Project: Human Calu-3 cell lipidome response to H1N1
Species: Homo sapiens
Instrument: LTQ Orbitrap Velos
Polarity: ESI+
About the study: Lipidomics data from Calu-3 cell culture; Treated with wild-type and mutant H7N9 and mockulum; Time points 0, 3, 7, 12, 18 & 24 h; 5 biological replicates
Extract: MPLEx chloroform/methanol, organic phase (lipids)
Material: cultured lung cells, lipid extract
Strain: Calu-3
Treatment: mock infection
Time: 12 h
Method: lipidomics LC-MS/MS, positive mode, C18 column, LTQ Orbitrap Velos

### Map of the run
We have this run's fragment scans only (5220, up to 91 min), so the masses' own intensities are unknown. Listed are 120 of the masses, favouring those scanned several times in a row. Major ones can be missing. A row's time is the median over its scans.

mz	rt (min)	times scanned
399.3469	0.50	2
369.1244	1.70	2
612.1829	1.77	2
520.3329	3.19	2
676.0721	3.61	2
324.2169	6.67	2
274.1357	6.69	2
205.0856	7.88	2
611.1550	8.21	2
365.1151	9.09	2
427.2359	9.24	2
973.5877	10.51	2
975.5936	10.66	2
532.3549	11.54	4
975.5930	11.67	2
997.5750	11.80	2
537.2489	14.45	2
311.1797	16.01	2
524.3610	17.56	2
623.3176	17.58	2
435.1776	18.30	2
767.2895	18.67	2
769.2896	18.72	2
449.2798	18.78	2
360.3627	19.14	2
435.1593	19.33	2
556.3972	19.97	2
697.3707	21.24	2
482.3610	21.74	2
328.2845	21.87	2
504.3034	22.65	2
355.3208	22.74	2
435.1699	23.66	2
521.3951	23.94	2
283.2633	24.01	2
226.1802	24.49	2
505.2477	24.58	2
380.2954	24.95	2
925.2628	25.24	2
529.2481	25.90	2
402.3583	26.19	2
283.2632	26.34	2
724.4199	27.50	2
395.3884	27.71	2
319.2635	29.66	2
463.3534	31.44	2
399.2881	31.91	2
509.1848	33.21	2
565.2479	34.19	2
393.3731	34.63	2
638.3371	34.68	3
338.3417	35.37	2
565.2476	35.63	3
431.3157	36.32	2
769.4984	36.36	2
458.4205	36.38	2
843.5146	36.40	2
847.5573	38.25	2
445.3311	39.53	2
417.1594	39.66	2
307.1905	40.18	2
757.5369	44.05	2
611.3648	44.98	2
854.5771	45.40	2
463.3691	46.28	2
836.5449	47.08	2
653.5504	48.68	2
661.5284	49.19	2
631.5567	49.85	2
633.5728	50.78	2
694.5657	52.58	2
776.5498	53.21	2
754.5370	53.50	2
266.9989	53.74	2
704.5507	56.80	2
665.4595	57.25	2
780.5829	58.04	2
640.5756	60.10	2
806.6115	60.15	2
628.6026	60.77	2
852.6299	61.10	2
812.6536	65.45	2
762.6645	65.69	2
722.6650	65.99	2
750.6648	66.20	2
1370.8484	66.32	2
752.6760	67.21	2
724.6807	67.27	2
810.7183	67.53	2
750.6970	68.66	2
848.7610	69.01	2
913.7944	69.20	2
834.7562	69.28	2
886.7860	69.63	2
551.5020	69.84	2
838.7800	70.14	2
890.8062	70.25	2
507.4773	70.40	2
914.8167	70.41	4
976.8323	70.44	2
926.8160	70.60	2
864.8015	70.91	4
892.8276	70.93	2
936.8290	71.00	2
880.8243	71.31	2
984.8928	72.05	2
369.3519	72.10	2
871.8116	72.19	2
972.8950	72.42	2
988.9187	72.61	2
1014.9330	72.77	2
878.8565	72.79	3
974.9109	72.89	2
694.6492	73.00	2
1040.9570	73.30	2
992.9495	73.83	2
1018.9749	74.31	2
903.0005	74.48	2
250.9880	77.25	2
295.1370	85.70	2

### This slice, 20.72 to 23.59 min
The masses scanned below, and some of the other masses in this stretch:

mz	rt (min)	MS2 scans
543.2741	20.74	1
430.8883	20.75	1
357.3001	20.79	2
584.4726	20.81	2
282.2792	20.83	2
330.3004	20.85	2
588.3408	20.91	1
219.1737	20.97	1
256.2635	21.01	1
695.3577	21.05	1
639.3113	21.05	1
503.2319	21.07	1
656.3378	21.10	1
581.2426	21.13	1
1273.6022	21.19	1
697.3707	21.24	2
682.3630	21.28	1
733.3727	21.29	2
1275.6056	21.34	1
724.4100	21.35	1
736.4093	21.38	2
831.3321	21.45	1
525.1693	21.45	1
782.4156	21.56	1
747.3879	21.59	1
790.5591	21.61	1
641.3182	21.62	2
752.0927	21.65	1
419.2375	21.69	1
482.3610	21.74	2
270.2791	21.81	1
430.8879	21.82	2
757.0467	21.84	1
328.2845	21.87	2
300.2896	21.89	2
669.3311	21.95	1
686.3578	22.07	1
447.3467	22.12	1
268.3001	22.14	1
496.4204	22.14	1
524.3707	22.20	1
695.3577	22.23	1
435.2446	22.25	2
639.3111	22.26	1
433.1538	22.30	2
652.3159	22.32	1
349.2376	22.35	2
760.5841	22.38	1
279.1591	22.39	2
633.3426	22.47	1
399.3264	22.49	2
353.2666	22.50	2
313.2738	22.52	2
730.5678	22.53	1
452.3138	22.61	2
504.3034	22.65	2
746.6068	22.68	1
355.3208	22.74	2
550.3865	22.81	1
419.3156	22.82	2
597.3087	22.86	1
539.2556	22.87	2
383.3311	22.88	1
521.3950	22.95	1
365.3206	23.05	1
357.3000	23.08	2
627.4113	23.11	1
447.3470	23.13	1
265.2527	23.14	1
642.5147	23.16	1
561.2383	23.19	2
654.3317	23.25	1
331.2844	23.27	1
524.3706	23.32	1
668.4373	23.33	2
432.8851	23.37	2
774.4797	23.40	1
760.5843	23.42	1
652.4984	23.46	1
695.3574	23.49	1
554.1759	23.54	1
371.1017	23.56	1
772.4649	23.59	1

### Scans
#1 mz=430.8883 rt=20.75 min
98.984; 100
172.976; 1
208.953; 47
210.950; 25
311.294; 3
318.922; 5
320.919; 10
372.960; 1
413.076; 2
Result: Likely inorganic or metal-containing ion. (p = 0.80)

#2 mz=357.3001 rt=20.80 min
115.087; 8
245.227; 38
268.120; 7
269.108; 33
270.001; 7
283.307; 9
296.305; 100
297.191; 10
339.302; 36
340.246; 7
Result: Tentative composition C21H41O4+.

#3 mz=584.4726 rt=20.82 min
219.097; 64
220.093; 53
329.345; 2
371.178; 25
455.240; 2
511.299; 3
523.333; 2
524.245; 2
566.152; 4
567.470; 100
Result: Tentative composition C30H66NO9+. This scan alone may not settle the call.

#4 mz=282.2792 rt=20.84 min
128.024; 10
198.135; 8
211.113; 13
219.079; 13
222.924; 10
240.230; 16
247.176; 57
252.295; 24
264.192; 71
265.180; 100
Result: Tentative composition C18H36NO+.

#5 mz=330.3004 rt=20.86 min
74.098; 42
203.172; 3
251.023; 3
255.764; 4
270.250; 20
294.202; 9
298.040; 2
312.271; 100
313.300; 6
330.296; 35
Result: Tentative composition C19H40NO3+. Much of the strong signal is not assigned to this ion.

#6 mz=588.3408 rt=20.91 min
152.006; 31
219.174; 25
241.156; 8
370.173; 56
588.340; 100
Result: [M+Na]+ of C33H47N3O5, probably CC(C)(C)c1cc(Cn2c(=O)[nH]c(=O)n(Cc3cc(C(C)(C)C)c(O)c(C(C)(C)C)c3)c2=O)cc(C(C)(C)C)c1O. (p = 0.75). Likely class: Benzene and substituted derivatives.
Structure candidates for C33H47N3O5 [M+Na]+, most likely first:
- 0.75 CC(C)(C)c1cc(Cn2c(=O)[nH]c(=O)n(Cc3cc(C(C)(C)C)c(O)c(C(C)(C)C)c3)c2=O)cc(C(C)(C)C)c1O
- 0.25 none of these
Assigned peaks:
- 152.006 = C3H3N3NaO3+
- 219.174 = C15H23O+ (piece *Cc1cc(C(C)(C)C)c(O)c(C(C)(C)C)c1)
- 370.173 = C18H25N3NaO4+
- 588.340 = C33H47N3NaO5+ (precursor)

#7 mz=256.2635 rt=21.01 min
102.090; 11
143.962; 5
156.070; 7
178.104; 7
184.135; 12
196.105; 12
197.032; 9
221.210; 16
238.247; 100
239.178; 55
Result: Tentative composition C16H34NO+.

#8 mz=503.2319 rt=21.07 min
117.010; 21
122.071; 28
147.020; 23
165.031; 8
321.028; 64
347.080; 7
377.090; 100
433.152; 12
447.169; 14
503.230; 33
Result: Losses from the precursor: C4H8 to 447.169. Low-mass fragments fit 122.071 C6H8N3+.

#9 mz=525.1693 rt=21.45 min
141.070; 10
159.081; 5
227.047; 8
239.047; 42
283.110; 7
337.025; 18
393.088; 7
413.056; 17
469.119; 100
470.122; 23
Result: Formula candidates: C27H29N2O7S+ 0.12. Low-mass fragments fit 141.070 C11H9+.

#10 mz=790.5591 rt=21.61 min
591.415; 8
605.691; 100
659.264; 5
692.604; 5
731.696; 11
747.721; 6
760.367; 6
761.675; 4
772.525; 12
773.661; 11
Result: Tentative composition C42H81NO10P+. Much of the strong signal is not assigned to this ion.

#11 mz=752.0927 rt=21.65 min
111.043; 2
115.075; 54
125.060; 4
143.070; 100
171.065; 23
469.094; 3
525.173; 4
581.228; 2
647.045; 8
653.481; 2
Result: Low-mass fragments fit 143.070 C7H11O3+, 115.075 C6H11O2+.

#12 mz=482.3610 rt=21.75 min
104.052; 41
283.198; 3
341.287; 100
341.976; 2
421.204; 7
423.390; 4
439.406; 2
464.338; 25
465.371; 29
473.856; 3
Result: Composition C24H53NO6P+; not identified further. This scan alone may not settle the call.

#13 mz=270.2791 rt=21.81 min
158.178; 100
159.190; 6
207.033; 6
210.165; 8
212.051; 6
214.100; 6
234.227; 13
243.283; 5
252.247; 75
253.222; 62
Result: Composition C17H36NO+; not identified further. This scan alone may not settle the call.

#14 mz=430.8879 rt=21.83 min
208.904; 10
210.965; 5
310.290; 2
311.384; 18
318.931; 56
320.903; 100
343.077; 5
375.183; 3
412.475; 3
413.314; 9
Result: Likely inorganic or metal-containing ion. (p = 0.80)

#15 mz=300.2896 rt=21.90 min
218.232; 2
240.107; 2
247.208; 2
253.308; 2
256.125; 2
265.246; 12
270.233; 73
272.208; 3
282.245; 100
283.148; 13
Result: Composition C18H38NO2+; not identified further. Much of the strong signal is not assigned to this ion.

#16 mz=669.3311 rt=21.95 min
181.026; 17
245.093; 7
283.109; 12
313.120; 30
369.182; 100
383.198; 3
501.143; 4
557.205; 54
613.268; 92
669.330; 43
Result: Formula candidates: C41H46N2NaO5+ 0.17. Losses from the precursor: C4H8 to 613.268.

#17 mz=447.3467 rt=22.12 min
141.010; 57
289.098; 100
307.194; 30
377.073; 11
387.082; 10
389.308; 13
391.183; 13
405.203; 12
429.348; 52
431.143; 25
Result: Tentative composition C28H47O4+. Much of the strong signal is not assigned to this ion.

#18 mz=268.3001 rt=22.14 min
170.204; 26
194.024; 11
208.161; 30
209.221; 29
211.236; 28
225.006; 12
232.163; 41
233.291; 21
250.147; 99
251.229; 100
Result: Tentative composition C18H38N+.

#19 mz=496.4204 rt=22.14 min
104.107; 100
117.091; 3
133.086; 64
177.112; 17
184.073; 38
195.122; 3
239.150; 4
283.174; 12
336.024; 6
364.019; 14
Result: Low-mass fragments fit 133.086 C6H13O3+, 104.107 C5H14NO+.

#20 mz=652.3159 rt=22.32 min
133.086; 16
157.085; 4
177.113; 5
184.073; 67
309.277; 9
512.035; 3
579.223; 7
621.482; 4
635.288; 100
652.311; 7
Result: Formula candidates: C27H51NNaO15+ 0.78; C40H43N3NaO4+ 0.10. Top candidate: [M+Na]+ of C27H51NO15. Under C27H51NNaO15+: assigned ions: 635.288 C27H48NaO15+, 579.223 C23H40NaO15+, 309.277 C18H38NaO2+, 177.113 C8H17O4+, 157.085 C8H13O3+, 133.086 C6H13O3+. Losses from the precursor: NH3 to 635.288.

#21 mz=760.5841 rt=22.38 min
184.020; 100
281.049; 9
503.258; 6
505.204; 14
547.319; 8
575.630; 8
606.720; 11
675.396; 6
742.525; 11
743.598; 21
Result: Tentative composition C42H83NO8P+.

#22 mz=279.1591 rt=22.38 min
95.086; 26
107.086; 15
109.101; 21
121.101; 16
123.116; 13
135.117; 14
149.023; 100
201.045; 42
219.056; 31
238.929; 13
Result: Ion C16H23O4+, likely [M+H]+ of C16H22O4; structure open. (p = 0.97). Likely class: Benzene and substituted derivatives.
Assigned peaks:
- 95.086 = C7H11+ loss of C9H12O4
- 107.086 = C8H11+ loss of C8H12O4
- 109.101 = C8H13+ loss of C8H10O4
- 121.101 = C9H13+ loss of C7H10O4
- 123.116 = C9H15+ loss of C7H8O4
- 135.117 = C10H15+ loss of C6H8O4
- 149.023 = C8H5O3+ loss of C8H18O

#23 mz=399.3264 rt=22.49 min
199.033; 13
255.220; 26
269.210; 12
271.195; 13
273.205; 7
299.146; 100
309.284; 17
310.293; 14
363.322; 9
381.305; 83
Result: Tentative composition C27H43O2+. This scan alone may not settle the call. Much of the strong signal is not assigned to this ion.

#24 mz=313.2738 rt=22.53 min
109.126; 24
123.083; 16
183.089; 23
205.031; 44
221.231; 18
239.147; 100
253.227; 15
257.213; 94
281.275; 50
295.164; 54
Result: Composition C19H37O3+; not identified further. This scan alone may not settle the call.

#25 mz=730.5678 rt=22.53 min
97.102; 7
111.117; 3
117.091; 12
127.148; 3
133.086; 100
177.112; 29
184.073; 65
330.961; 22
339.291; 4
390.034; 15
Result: Low-mass fragments fit 133.086 C6H13O3+, 117.091 C6H13O2+, 97.102 C7H13+.

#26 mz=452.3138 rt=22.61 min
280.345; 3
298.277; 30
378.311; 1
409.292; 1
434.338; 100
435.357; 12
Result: Composition C22H47NO6P+; not identified further. This scan alone may not settle the call. Much of the strong signal is not assigned to this ion.

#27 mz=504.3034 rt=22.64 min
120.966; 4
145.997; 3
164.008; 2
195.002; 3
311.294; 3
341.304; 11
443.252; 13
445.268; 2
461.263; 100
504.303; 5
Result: LPE 18:0, C23H48NO7P, [M+Na]+ (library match). The spectrum gives chain length, not branching or attachment site. Belongs to lysophosphatidylethanolamine.
Assigned peaks:
- 145.997 = C2H6NNaO3P+
- 164.008 = C2H8NNaO4P+
- 195.002 = C3H9NaO6P+
- 341.304 = C21H41O3+ loss of C2H7NNaO4P
- 443.252 = C21H41NaO6P+ loss of C2H7NO
- 461.263 = C21H43NaO7P+ loss of C2H5N
- 504.303 = C23H48NNaO7P+ (precursor)

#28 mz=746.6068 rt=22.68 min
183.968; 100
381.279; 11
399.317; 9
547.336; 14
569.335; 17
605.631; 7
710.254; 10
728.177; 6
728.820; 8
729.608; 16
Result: Tentative composition C42H85NO7P+. This scan alone may not settle the call. Much of the strong signal is not assigned to this ion.

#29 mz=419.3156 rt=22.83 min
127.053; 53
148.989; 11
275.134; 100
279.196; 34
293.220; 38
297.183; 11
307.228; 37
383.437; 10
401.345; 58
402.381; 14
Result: Tentative composition C26H43O4+. Much of the strong signal is not assigned to this ion.

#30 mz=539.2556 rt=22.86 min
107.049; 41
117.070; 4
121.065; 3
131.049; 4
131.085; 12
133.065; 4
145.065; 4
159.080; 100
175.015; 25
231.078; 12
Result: Formula candidates: C31H40O6P+ 0.46. Low-mass fragments fit 131.085 C10H11+, 107.049 C7H7O+.

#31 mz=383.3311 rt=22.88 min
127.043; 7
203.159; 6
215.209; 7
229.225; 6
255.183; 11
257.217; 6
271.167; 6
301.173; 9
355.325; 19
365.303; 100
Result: Composition C27H43O+; not identified further. This scan alone may not settle the call. Much of the strong signal is not assigned to this ion.

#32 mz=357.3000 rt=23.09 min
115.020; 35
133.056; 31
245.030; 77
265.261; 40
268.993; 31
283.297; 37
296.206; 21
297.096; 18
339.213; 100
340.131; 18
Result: Composition C21H41O4+; not identified further. This scan alone may not settle the call. Much of the strong signal is not assigned to this ion.

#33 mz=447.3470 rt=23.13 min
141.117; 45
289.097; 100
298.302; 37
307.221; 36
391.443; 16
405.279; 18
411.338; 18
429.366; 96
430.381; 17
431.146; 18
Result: Tentative composition C28H47O4+. Much of the strong signal is not assigned to this ion.

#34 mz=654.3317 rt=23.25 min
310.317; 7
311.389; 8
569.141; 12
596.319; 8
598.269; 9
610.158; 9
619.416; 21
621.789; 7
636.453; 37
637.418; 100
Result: Tentative composition C33H54NO8P2+. This scan alone may not settle the call. Much of the strong signal is not assigned to this ion.

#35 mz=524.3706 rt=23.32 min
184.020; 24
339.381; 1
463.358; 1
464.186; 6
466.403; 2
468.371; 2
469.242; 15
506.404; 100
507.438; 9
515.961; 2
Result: Tentative composition C26H55NO7P+. Much of the strong signal is not assigned to this ion.

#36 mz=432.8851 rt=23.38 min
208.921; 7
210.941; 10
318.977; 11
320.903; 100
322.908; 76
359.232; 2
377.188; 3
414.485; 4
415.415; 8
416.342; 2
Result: Likely inorganic or metal-containing ion. This scan alone may not settle the call. (p = 0.78)

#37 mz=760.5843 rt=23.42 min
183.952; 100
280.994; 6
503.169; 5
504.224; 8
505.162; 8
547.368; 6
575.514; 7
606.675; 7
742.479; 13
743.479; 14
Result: Tentative composition C42H83NO8P+. This scan alone may not settle the call. Much of the strong signal is not assigned to this ion.

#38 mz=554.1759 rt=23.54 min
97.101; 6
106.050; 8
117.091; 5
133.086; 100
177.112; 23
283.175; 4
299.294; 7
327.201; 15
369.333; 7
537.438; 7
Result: Low-mass fragments fit 133.086 C6H13O3+, 106.050 C3H8NO3+, 97.101 C7H13+.

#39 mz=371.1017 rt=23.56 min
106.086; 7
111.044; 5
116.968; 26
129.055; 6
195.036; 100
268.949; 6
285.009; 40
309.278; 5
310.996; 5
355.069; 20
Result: Likely siloxane background ion. (p = 0.95)

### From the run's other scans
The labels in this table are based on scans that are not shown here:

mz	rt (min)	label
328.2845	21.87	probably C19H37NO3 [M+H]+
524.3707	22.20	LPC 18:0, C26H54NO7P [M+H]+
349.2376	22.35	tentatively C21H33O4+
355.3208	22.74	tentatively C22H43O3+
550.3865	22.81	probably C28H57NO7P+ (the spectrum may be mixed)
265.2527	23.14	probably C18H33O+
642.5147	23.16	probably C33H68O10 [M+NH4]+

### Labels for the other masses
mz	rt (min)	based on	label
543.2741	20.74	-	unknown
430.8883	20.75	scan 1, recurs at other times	probably an inorganic or metal-containing ion (perhaps background, or a peak's tail)
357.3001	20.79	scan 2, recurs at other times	tentatively C21H41O4+ (perhaps background, or a peak's tail)
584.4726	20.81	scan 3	tentatively C30H66NO9+
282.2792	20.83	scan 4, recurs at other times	tentatively C18H36NO+ (perhaps background, or a peak's tail)
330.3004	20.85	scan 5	tentatively C19H40NO3+ (the spectrum may be mixed)
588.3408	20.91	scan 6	likely CC(C)(C)c1cc(Cn2c(=O)[nH]c(=O)n(Cc3cc(C(C)(C)C)c(O)c(C(C)(C)C)c3)c2=O)cc(C(C)(C)C)c1O, C33H47N3O5 [M+Na]+, usually a lab contaminant
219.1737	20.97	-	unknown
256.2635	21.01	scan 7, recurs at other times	tentatively C16H34NO+ (perhaps background, or a peak's tail)
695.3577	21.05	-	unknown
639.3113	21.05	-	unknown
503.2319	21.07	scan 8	unknown
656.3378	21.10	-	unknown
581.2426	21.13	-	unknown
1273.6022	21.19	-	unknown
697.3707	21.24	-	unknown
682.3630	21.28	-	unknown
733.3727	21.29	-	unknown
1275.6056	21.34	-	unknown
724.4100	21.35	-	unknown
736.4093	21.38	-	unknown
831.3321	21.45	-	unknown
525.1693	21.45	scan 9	unknown
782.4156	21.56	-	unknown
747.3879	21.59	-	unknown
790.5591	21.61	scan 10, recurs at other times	tentatively C42H81NO10P+ (the spectrum may be mixed) (perhaps background, or a peak's tail)
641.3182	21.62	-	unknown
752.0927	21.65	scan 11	unknown
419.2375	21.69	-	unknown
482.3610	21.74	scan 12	probably C24H53NO6P+
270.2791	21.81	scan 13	probably C17H36NO+
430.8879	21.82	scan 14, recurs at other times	probably an inorganic or metal-containing ion (perhaps background, or a peak's tail)
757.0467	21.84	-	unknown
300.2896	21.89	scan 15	probably C18H38NO2+ (the spectrum may be mixed)
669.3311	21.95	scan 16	unknown
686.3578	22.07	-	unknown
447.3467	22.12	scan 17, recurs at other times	tentatively C28H47O4+ (the spectrum may be mixed) (perhaps background, or a peak's tail)
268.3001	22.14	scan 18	tentatively C18H38N+
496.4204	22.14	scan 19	unknown
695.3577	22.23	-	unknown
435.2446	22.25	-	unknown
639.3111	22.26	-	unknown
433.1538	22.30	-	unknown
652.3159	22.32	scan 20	unknown
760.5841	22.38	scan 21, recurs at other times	tentatively C42H83NO8P+ (perhaps background, or a peak's tail)
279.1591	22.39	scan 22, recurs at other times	probably C16H22O4 [M+H]+ (perhaps background, or a peak's tail)
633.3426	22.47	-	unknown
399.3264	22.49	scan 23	tentatively C27H43O2+ (the spectrum may be mixed)
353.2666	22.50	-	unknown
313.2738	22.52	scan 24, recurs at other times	probably C19H37O3+ (perhaps background, or a peak's tail)
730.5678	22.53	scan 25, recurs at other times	unknown (perhaps background, or a peak's tail)
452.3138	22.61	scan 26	probably C22H47NO6P+ (the spectrum may be mixed)
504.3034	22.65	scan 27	putatively LPE 18:0, C23H48NO7P [M+Na]+
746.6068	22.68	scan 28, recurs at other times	tentatively C42H85NO7P+ (the spectrum may be mixed) (perhaps background, or a peak's tail)
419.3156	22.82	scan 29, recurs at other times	tentatively C26H43O4+ (the spectrum may be mixed) (perhaps background, or a peak's tail)
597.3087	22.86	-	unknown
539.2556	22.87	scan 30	unknown
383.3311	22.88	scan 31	probably C27H43O+ (the spectrum may be mixed)
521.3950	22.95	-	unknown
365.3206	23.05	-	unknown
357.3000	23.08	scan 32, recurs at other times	probably C21H41O4+ (the spectrum may be mixed) (perhaps background, or a peak's tail)
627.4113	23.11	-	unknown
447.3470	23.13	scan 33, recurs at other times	tentatively C28H47O4+ (the spectrum may be mixed) (perhaps background, or a peak's tail)
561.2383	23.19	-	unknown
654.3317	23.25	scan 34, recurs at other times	tentatively C33H54NO8P2+ (the spectrum may be mixed) (perhaps background, or a peak's tail)
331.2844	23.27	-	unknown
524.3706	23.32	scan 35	tentatively C26H55NO7P+ (the spectrum may be mixed)
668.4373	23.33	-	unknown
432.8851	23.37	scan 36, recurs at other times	probably an inorganic or metal-containing ion (perhaps background, or a peak's tail)
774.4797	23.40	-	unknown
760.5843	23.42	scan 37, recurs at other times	tentatively C42H83NO8P+ (the spectrum may be mixed) (perhaps background, or a peak's tail)
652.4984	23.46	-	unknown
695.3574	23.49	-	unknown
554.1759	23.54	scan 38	unknown
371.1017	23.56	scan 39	probably a siloxane background ion
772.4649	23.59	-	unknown